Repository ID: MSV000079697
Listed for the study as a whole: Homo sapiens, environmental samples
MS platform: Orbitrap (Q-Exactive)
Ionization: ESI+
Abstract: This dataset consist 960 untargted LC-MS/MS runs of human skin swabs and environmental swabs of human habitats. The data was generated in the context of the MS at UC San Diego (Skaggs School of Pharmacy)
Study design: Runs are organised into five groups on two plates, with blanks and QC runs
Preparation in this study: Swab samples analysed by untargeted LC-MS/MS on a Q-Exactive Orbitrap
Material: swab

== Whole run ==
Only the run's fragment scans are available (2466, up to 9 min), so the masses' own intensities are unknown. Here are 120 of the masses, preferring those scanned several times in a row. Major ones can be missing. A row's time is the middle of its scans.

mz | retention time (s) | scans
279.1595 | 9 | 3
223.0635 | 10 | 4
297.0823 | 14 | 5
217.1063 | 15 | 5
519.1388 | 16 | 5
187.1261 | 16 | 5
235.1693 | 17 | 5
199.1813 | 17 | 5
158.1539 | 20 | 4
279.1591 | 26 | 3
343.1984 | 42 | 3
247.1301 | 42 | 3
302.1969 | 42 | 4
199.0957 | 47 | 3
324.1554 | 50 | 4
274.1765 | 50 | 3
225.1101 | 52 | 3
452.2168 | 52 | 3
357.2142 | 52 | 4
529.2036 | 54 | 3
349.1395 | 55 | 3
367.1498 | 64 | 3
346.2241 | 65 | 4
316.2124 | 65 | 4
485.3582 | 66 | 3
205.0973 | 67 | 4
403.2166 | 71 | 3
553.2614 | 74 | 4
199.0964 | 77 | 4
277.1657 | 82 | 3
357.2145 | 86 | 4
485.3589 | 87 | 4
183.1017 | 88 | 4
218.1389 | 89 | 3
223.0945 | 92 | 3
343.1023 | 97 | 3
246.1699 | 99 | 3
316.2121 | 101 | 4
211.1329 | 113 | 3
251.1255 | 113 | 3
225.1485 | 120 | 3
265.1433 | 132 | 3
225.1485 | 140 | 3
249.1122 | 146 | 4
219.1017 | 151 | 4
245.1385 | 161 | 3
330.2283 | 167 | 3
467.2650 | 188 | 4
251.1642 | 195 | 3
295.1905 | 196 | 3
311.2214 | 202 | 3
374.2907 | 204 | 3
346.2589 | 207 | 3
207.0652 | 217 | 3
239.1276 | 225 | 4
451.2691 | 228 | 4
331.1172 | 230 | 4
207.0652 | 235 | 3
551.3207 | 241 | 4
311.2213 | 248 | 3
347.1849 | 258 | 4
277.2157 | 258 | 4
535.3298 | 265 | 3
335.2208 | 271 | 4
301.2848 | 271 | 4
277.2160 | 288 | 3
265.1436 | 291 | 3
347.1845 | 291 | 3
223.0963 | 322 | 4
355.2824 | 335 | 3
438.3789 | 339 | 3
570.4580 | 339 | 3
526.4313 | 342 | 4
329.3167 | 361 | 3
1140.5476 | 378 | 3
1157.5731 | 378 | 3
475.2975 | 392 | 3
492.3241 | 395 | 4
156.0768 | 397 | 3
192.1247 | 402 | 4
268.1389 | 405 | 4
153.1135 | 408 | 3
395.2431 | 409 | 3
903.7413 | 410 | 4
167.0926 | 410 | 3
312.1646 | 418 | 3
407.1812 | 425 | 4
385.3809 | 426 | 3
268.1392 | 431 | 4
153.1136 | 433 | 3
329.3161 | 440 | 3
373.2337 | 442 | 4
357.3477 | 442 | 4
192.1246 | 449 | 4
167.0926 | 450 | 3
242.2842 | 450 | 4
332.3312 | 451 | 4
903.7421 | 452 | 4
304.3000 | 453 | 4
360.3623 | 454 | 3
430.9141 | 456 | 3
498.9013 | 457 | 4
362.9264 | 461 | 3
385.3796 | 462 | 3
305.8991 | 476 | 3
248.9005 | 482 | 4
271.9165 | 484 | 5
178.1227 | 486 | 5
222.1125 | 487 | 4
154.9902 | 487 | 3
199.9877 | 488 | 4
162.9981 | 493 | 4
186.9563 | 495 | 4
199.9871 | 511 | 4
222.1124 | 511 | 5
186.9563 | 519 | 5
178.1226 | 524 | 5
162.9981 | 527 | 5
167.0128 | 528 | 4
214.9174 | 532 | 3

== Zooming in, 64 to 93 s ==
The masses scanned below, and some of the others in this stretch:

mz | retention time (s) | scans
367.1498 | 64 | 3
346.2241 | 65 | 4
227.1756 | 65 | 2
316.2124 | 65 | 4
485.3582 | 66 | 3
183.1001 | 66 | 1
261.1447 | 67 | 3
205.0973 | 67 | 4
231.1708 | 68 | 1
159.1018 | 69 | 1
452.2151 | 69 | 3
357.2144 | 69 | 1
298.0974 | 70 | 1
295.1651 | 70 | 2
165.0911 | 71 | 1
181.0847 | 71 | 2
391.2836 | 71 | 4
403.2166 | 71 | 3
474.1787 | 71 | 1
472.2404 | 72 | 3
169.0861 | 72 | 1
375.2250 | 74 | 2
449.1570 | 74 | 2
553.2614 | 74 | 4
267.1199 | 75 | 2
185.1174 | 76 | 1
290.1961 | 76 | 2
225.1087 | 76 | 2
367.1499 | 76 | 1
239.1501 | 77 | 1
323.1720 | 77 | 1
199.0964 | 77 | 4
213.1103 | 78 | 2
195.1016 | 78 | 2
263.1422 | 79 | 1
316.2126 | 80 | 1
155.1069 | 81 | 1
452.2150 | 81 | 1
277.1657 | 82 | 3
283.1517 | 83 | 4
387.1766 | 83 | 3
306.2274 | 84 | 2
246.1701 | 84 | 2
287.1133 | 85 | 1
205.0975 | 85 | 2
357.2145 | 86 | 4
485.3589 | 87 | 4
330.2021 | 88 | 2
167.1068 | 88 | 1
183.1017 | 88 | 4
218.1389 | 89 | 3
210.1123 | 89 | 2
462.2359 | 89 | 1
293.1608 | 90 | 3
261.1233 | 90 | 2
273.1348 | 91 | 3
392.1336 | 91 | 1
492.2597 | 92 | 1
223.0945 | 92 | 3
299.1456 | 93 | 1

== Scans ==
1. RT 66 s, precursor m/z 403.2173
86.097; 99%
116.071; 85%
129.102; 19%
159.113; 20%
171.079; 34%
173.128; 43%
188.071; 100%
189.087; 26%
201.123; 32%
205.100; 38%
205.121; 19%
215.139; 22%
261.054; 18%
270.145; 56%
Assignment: Small ions: 159.113 C7H15N2O2+, 129.102 C6H13N2O+, 116.071 C5H10NO2+, 86.097 C5H12N+.

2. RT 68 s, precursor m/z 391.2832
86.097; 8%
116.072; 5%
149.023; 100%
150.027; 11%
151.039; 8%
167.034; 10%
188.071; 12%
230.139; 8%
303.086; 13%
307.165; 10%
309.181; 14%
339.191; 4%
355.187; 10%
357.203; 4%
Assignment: Best ion formula, uncertain: C24H39O4+. Confidence 0.68. Class: Benzene and substituted derivatives.
Annotated peaks:
- m/z 149.023 C8H5O3+
- m/z 151.039 C8H7O3+
- m/z 167.034 C8H7O4+

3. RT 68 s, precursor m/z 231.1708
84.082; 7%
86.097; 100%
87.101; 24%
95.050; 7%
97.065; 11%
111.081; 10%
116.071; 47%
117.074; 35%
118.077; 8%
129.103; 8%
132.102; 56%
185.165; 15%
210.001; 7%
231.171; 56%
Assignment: Ion C11H23N2O3+, likely [M+H]+ of C11H22N2O3; structure open. Confidence 0.90. Class: Carboxylic acids and derivatives.
Annotated peaks:
- m/z 86.097 C5H12N+
- m/z 95.050 C6H7O+
- m/z 97.065 C6H9O+
- m/z 111.081 C7H11O+
- m/z 116.071 C5H10NO2+
- m/z 129.103 C6H13N2O+
- m/z 132.102 C6H14NO2+ (C5H9NO lost)
- m/z 185.165 C10H21N2O+ (CH2O2 lost)
- m/z 231.171 C11H23N2O3+ (precursor)

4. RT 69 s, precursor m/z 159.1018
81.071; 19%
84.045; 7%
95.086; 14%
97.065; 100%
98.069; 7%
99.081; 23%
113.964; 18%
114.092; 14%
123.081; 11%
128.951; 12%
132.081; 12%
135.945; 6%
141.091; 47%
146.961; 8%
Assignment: Ion C8H15O3+, likely [M+H]+ of C8H14O3; structure open. Confidence 0.98.
Annotated peaks:
- m/z 81.071 C6H9+ (C2H6O3 lost)
- m/z 95.086 C7H11+ (CH2O2 + H2O lost)
- m/z 97.065 C6H9O+ (C2H6O2 lost)
- m/z 99.081 C6H11O+ (C2H4O2 lost)
- m/z 141.091 C8H13O2+ (H2O lost)

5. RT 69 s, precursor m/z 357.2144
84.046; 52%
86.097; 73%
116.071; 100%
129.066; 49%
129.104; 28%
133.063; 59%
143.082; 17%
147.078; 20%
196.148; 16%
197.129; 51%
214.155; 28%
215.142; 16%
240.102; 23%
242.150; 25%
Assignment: Small ions: 143.082 C6H11N2O2+, 129.066 C5H9N2O2+, 116.071 C5H10NO2+, 86.097 C5H12N+.

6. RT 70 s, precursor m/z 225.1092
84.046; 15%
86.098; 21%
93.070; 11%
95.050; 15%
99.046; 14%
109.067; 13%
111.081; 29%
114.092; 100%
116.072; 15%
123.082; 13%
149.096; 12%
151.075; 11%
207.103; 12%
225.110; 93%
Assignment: Small ions: 111.081 C7H11O+.

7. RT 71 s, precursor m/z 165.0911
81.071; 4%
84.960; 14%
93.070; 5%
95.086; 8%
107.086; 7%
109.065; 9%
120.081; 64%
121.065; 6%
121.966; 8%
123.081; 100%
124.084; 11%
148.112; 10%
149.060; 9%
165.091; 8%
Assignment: Small ions: 121.065 C8H9O+, 120.081 C8H10N+, 109.065 C7H9O+, 107.086 C8H11+, 95.086 C7H11+, 93.070 C7H9+.

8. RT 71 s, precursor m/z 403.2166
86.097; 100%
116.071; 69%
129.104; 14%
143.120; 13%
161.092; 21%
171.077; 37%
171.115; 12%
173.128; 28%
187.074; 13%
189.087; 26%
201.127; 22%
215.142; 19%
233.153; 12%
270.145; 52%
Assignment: Small ions: 173.128 C8H17N2O2+, 171.077 C7H11N2O3+, 161.092 C6H13N2O3+, 116.071 C5H10NO2+, 86.097 C5H12N+.

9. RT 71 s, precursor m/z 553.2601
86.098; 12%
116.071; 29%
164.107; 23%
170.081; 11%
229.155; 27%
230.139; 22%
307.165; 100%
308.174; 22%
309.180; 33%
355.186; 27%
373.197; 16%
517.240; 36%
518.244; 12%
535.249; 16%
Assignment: Mass differences fit H2O to 535.249, 2 H2O to 517.240, C6H12O6 to 373.197, C12H20O10 to 229.155. Small ions: 170.081 C8H12NO3+, 164.107 C10H14NO+, 116.071 C5H10NO2+.

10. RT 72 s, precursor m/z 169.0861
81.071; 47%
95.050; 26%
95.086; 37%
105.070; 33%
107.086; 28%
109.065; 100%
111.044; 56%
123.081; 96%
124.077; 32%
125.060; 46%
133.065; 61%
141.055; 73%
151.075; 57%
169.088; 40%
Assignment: Composition C9H13O3+; not identified further. Confidence 1.00.
Annotated peaks:
- m/z 81.071 C6H9+ (C3H4O3 lost)
- m/z 95.050 C6H7O+ (C3H6O2 lost)
- m/z 95.086 C7H11+ (C2H2O3 lost)
- m/z 105.070 C8H9+ (CH2O2 + H2O lost)
- m/z 107.086 C8H11+ (CH2O3 lost)
- m/z 109.065 C7H9O+ (C2H4O2 lost)
- m/z 111.044 C6H7O2+ (C3H6O lost)
- m/z 125.060 C7H9O2+ (C2H4O lost)
- m/z 133.065 C9H9O+ (2 H2O lost)
- m/z 141.055 C7H9O3+ (C2H4 lost)
- m/z 151.075 C9H11O2+ (H2O lost)

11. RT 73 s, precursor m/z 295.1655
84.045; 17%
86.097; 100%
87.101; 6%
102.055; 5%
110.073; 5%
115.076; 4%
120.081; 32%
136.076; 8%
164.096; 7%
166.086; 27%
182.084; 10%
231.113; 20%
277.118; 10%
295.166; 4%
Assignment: [M+H]+ of C15H22N2O4; a weak lead is H-Leu-Tyr-OH, CC(C)CC(N)C(=O)NC(Cc1ccc(O)cc1)C(=O)O or something close to it. Confidence 0.54. Class: Carboxylic acids and derivatives.
Annotated peaks:
- m/z 84.045 C4H6NO+
- m/z 86.097 C5H12N+
- m/z 102.055 C4H8NO2+
- m/z 115.076 C6H11O2+
- m/z 120.081 C8H10N+
- m/z 136.076 C8H10NO+
- m/z 166.086 C9H12NO2+
- m/z 231.113 C13H15N2O2+
- m/z 295.166 C15H23N2O4+ (precursor)

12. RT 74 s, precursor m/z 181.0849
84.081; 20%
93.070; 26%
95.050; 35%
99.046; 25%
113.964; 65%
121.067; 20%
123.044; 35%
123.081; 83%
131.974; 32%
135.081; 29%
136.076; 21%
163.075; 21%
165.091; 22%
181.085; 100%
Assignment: Mass differences fit H2O to 163.075. Small ions: 136.076 C8H10NO+, 123.044 C7H7O2+, 95.050 C6H7O+, 93.070 C7H9+.

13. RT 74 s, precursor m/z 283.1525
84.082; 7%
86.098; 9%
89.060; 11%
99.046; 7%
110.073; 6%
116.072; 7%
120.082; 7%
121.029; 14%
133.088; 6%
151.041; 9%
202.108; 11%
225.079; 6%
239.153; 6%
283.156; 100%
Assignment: Small ions: 89.060 C4H9O2+, 84.082 C5H10N+.

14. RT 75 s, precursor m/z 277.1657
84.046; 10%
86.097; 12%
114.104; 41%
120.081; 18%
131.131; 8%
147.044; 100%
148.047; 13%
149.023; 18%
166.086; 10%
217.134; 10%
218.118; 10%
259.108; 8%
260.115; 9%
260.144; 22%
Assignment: Small ions: 120.081 C8H10N+, 86.097 C5H12N+. Formula candidates: C14H21N4O2+ 0.20. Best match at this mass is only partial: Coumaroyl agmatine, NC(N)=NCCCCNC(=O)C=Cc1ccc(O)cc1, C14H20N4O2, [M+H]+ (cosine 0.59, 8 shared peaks).

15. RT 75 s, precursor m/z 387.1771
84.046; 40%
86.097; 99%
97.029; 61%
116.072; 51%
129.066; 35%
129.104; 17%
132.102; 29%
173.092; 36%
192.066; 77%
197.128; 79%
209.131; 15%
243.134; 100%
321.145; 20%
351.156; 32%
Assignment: Mass differences fit 2 H2O to 351.156. Small ions: 173.092 C7H13N2O3+, 132.102 C6H14NO2+, 129.066 C5H9N2O2+, 97.029 C5H5O2+, 86.097 C5H12N+. Formula candidates: C17H27N2O8+ 0.27.

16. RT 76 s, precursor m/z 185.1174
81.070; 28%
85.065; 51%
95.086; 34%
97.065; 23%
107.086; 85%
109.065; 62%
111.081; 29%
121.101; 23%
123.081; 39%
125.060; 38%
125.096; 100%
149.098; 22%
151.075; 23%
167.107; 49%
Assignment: The ion is best explained as C10H17O3+.
Annotated peaks:
- m/z 81.070 C6H9+
- m/z 85.065 C5H9O+
- m/z 95.086 C7H11+ (C3H6O3 lost)
- m/z 97.065 C6H9O+ (C4H8O2 lost)
- m/z 107.086 C8H11+ (C2H6O3 lost)
- m/z 109.065 C7H9O+ (C3H8O2 lost)
- m/z 111.081 C7H11O+ (C3H6O2 lost)
- m/z 125.060 C7H9O2+ (C3H8O lost)
- m/z 151.075 C9H11O2+
- m/z 167.107 C10H15O2+ (H2O lost)

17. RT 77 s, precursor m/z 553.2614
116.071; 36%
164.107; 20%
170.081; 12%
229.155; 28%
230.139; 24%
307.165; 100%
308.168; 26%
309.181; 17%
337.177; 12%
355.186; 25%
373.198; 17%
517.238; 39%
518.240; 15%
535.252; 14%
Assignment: Mass differences fit H2O to 535.252, C6H12O6 to 373.198, C12H20O10 to 229.155. Small ions: 170.081 C8H12NO3+, 164.107 C10H14NO+, 116.071 C5H10NO2+.

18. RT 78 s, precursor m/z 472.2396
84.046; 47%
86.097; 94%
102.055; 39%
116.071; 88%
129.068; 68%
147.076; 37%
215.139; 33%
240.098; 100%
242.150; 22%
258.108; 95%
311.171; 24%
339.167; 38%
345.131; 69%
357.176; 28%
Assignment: Ion C20H34N5O8+, likely [M+H]+ of C20H33N5O8; structure open. Confidence 0.97.
Ranked candidates for C20H33N5O8 [M+H]+:
- CC(C)C(NC(=O)C(CCC(N)=O)NC(=O)C(N)CCC(=O)O)C(=O)N1CCCC1C(=O)O (in silico) (0.08)
- CC(C)C(NC(=O)C(CCC(=O)O)NC(=O)C(N)CCC(N)=O)C(=O)N1CCCC1C(=O)O (in silico) (0.03)
- not listed (0.89)
Annotated peaks:
- m/z 86.097 C5H12N+
- m/z 102.055 C4H8NO2+
- m/z 116.071 C5H10NO2+
- m/z 147.076 C5H11N2O3+
- m/z 215.139 C10H19N2O3+
- m/z 240.098 C10H14N3O4+
- m/z 242.150 C11H20N3O3+
- m/z 258.108 C10H16N3O5+
- m/z 339.167 C15H23N4O5+
- m/z 345.131 C14H21N2O8+
- m/z 357.176 C15H25N4O6+

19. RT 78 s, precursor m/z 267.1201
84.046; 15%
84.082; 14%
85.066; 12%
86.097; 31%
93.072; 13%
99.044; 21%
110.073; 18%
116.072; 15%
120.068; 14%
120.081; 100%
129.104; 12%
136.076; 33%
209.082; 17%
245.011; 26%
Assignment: Small ions: 136.076 C8H10NO+, 120.081 C8H10N+, 99.044 C5H7O2+.

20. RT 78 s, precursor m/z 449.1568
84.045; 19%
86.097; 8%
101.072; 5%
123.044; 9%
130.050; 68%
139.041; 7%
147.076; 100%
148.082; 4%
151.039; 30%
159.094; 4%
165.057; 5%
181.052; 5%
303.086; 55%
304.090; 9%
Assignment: Ion C21H25N2O9+, likely [M+H]+ of C21H24N2O9; structure open. Confidence 0.88.
Ranked candidates for C21H24N2O9 [M+H]+:
- NC(=O)CCC(NCc1c(O)cc(O)c2c1OC(c1ccc(O)c(O)c1)C(O)C2)C(=O)O (in silico) (0.15)
- not listed (0.85)
Annotated peaks:
- m/z 84.045 C4H6NO+
- m/z 86.097 C5H12N+
- m/z 123.044 C7H7O2+
- m/z 130.050 C5H8NO3+
- m/z 147.076 C5H11N2O3+
- m/z 151.039 C8H7O3+
- m/z 303.086 C16H15O6+

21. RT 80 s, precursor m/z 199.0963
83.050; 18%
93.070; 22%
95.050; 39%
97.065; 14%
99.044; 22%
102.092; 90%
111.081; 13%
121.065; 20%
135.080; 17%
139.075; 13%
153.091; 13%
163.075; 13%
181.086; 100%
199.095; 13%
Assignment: Ion C10H15O4+, likely [M+H]+ of C10H14O4; structure open. Confidence 0.91.
Annotated peaks:
- m/z 83.050 C5H7O+
- m/z 93.070 C7H9+
- m/z 95.050 C6H7O+
- m/z 97.065 C6H9O+
- m/z 99.044 C5H7O2+
- m/z 111.081 C7H11O+ (C3H4O3 lost)
- m/z 121.065 C8H9O+ (C2H6O3 lost)
- m/z 139.075 C8H11O2+ (C2H4O2 lost)
- m/z 153.091 C9H13O2+ (CH2O2 lost)
- m/z 163.075 C10H11O2+ (2 H2O lost)
- m/z 181.086 C10H13O3+ (H2O lost)
- m/z 199.095 C10H15O4+ (precursor)

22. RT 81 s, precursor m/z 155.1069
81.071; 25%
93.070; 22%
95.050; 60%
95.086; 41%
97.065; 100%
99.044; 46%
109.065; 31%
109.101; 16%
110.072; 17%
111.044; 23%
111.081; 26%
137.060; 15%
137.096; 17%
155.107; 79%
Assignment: Ion C9H15O2+, likely [M+H]+ of C9H14O2; structure open. Confidence 0.84.
Annotated peaks:
- m/z 81.071 C6H9+ (C3H6O2 lost)
- m/z 93.070 C7H9+ (C2H6O2 lost)
- m/z 95.050 C6H7O+ (C3H8O lost)
- m/z 95.086 C7H11+ (C2H4O2 lost)
- m/z 97.065 C6H9O+ (C3H6O lost)
- m/z 99.044 C5H7O2+ (C4H8 lost)
- m/z 109.065 C7H9O+ (C2H6O lost)
- m/z 109.101 C8H13+ (CH2O2 lost)
- m/z 111.044 C6H7O2+ (C3H8 lost)
- m/z 111.081 C7H11O+ (C2H4O lost)
- m/z 137.096 C9H13O+ (H2O lost)
- m/z 155.107 C9H15O2+ (precursor)

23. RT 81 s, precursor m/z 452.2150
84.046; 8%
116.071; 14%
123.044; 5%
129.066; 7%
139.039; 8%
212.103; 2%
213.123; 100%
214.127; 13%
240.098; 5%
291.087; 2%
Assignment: Composition C20H30N5O7+; not identified further. Confidence 1.00. Class: Polypeptides.
Annotated peaks:
- m/z 116.071 C5H10NO2+
- m/z 123.044 C7H7O2+
- m/z 129.066 C5H9N2O2+
- m/z 139.039 C7H7O3+
- m/z 213.123 C10H17N2O3+
- m/z 240.098 C10H14N3O4+

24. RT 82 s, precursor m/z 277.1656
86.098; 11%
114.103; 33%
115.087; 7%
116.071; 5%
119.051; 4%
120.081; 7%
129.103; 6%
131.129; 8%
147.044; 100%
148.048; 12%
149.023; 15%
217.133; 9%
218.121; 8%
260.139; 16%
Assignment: Tentative: Coumaroyl agmatine (C14H20N4O2, [M+H]+), NC(N)=NCCCCNC(=O)C=Cc1ccc(O)cc1, or a close isomer. Belongs to Phenylpropanoids and polyketides > Cinnamic acids and derivatives.
Annotated peaks:
- m/z 114.103 C5H12N3+
- m/z 115.087 C5H11N2O+
- m/z 131.129 C5H15N4+
- m/z 147.044 C9H7O2+
- m/z 217.133 C13H17N2O+ (CH4N2O lost)
- m/z 260.139 C14H18N3O2+ (NH3 lost)

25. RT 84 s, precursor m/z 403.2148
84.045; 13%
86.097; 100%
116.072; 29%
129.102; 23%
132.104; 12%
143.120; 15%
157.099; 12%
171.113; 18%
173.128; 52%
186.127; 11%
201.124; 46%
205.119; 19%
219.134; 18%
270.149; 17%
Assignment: Small ions: 171.113 C8H15N2O2+, 129.102 C6H13N2O+, 86.097 C5H12N+, 84.045 C4H6NO+.

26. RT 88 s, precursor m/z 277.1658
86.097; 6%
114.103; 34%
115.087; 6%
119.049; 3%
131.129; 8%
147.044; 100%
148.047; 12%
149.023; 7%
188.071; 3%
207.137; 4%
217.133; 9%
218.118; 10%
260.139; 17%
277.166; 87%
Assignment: Level 3: C14H20N4O2 | [M+H]+ | Coumaroyl agmatine or isomer | NC(N)=NCCCCNC(=O)C=Cc1ccc(O)cc1. (Phenylpropanoids and polyketides / Cinnamic acids and derivatives).
Annotated peaks:
- m/z 114.103 C5H12N3+
- m/z 115.087 C5H11N2O+
- m/z 119.049 C8H7O+
- m/z 131.129 C5H15N4+
- m/z 147.044 C9H7O2+
- m/z 217.133 C13H17N2O+ (CH4N2O lost)
- m/z 218.118 C13H16NO2+ (CH5N3 lost)
- m/z 260.139 C14H18N3O2+ (NH3 lost)
- m/z 277.166 C14H21N4O2+ (precursor)

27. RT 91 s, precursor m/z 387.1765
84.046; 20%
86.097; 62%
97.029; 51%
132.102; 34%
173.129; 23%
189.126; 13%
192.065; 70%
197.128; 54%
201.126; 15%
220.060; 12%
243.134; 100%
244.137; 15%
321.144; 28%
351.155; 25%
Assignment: Mass differences fit 2 H2O to 351.155. Small ions: 173.129 C8H17N2O2+, 132.102 C6H14NO2+, 97.029 C5H5O2+, 86.097 C5H12N+.

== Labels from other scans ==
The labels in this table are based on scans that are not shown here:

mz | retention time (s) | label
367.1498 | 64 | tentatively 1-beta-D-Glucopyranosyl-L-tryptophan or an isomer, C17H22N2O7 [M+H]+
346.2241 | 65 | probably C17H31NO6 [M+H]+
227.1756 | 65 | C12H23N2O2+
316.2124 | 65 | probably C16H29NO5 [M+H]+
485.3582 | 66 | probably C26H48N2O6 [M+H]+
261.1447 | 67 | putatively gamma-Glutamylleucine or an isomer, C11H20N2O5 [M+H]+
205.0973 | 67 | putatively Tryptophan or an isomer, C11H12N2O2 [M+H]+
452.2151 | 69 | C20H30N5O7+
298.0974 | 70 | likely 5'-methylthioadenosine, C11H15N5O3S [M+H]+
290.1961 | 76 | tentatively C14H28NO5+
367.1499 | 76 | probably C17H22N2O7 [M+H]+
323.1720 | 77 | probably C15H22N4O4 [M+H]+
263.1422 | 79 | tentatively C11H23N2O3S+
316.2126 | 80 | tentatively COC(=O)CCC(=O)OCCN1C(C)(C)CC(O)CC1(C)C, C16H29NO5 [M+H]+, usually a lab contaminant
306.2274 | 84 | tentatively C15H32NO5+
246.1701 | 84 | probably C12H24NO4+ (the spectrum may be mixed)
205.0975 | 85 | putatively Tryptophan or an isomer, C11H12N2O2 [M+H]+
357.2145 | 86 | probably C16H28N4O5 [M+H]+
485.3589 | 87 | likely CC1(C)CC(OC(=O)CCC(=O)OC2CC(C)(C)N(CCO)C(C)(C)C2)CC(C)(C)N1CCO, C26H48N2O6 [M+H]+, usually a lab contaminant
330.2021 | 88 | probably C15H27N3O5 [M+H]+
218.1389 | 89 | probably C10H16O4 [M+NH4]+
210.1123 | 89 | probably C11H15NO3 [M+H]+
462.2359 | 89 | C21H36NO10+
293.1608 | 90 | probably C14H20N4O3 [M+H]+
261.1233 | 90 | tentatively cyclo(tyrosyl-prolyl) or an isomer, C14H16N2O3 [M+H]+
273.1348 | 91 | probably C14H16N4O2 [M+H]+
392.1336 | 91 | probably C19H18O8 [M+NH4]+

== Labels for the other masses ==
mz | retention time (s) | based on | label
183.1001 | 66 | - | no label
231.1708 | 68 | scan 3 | probably C11H22N2O3 [M+H]+
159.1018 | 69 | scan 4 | probably C8H14O3 [M+H]+
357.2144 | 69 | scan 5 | no label
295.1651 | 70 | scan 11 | tentatively H-Leu-Tyr-OH or an isomer, C15H22N2O4 [M+H]+
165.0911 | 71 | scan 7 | no label
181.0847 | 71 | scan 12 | no label
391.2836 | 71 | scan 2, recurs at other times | tentatively C24H39O4+ (perhaps background, or a peak's tail)
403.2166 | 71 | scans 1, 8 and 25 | no label
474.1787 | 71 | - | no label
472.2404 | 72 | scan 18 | probably C20H33N5O8 [M+H]+
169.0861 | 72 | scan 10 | C9H13O3+
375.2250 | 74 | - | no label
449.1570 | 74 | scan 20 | probably C21H24N2O9 [M+H]+
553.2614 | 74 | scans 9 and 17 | no label
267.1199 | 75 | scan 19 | no label
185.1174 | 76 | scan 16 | C10H17O3+
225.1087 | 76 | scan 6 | no label
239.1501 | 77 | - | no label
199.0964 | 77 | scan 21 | probably C10H14O4 [M+H]+
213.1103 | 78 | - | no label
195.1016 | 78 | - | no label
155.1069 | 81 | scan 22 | probably C9H14O2 [M+H]+
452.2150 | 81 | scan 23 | C20H30N5O7+
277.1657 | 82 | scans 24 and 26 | tentatively Coumaroyl agmatine or an isomer, C14H20N4O2 [M+H]+
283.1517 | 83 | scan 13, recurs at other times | no label (perhaps background, or a peak's tail)
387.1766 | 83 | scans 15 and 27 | no label
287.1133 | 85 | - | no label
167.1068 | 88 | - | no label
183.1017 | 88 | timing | probably [M+H-H2O]+ of the molecule that gives 218.1389 (C10H16O4)
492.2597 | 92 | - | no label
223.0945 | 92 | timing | probably [M+Na]+ of the molecule that gives 218.1389 (C10H16O4)
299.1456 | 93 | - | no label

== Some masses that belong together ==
- At 89 s, 3 masses probably come from one molecule, C10H16O4: 218.1389 [M+NH4]+, 223.0945 [M+Na]+ and 183.1017 [M+H-H2O]+.